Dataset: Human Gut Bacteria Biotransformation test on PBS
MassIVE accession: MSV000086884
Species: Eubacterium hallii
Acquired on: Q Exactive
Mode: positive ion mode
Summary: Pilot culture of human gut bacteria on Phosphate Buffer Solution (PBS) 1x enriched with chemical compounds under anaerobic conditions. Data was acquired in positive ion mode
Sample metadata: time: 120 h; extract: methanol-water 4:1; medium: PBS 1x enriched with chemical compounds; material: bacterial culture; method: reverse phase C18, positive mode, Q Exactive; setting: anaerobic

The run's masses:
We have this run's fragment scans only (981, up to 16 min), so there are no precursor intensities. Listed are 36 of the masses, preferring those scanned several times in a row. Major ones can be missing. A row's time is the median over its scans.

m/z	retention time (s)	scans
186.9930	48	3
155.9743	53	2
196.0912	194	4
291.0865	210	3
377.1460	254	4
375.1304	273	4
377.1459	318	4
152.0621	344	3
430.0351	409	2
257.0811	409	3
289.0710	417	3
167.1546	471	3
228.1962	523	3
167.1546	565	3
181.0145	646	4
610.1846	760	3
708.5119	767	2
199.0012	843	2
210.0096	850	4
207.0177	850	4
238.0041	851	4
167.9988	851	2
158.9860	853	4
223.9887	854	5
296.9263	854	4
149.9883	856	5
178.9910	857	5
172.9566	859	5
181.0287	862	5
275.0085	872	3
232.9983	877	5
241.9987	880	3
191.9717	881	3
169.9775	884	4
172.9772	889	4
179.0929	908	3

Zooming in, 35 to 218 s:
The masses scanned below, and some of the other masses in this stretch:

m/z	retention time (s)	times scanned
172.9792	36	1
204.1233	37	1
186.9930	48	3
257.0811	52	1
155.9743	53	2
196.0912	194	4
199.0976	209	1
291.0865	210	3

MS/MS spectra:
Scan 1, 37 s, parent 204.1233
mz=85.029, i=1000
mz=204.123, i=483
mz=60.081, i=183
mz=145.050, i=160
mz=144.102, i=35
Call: Peaks explained: 145.050 C6H9O4+, 85.029 C4H5O2+, 60.081 C3H10N+. Ion formula C9H18NO4+; adduct and structure open. Likely class: Carboxylic acids and derivatives.

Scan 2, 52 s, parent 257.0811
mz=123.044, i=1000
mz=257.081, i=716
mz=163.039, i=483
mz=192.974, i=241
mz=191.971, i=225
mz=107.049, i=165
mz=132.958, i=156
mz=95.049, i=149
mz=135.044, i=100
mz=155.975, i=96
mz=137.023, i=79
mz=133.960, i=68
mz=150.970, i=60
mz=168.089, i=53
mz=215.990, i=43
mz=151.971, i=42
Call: Fragment formulas: 163.039 C9H7O3+, 123.044 C7H7O2+. [M+H]+ of C15H12O4: Dihydrodaidzein, O=C1c2ccc(O)cc2OCC1c1ccc(O)cc1, or an isomer much like it. Likely class: Isoflavonoids.
Chance of each structure for C15H12O4 [M+H]+: Dihydrodaidzein, O=C1c2ccc(O)cc2OCC1c1ccc(O)cc1 0.39; 5-hydroxy-3-(4-hydroxyphenyl)-2,3-dihydrochromen-4-one, O=C1c2c(O)cccc2OCC1c1ccc(O)cc1 0.05; other 0.56

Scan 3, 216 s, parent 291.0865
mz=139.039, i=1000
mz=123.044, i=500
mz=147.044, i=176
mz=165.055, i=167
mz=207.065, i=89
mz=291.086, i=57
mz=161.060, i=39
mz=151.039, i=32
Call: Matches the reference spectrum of epicatechin. Formula C15H14O6, ion [M+H]+, structure Oc1cc(O)c2c(c1)OC(c1ccc(O)c(O)c1)C(O)C2. Could also be 3`,4,4`,5,7-Pentahydroxyflavan (Oc1cc(O)c2c(c1)OC(c1ccc(O)c(O)c1)CC2O). Compound class: Phenylpropanoids and polyketides / Flavonoids.

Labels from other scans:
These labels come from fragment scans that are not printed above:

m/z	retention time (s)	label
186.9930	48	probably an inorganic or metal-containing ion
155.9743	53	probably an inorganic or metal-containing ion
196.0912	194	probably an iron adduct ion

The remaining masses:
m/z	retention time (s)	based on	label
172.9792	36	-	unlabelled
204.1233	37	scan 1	C9H18NO4+
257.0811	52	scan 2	Dihydrodaidzein or an isomer, C15H12O4 [M+H]+
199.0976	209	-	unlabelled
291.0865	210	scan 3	putatively epicatechin or an isomer, C15H14O6 [M+H]+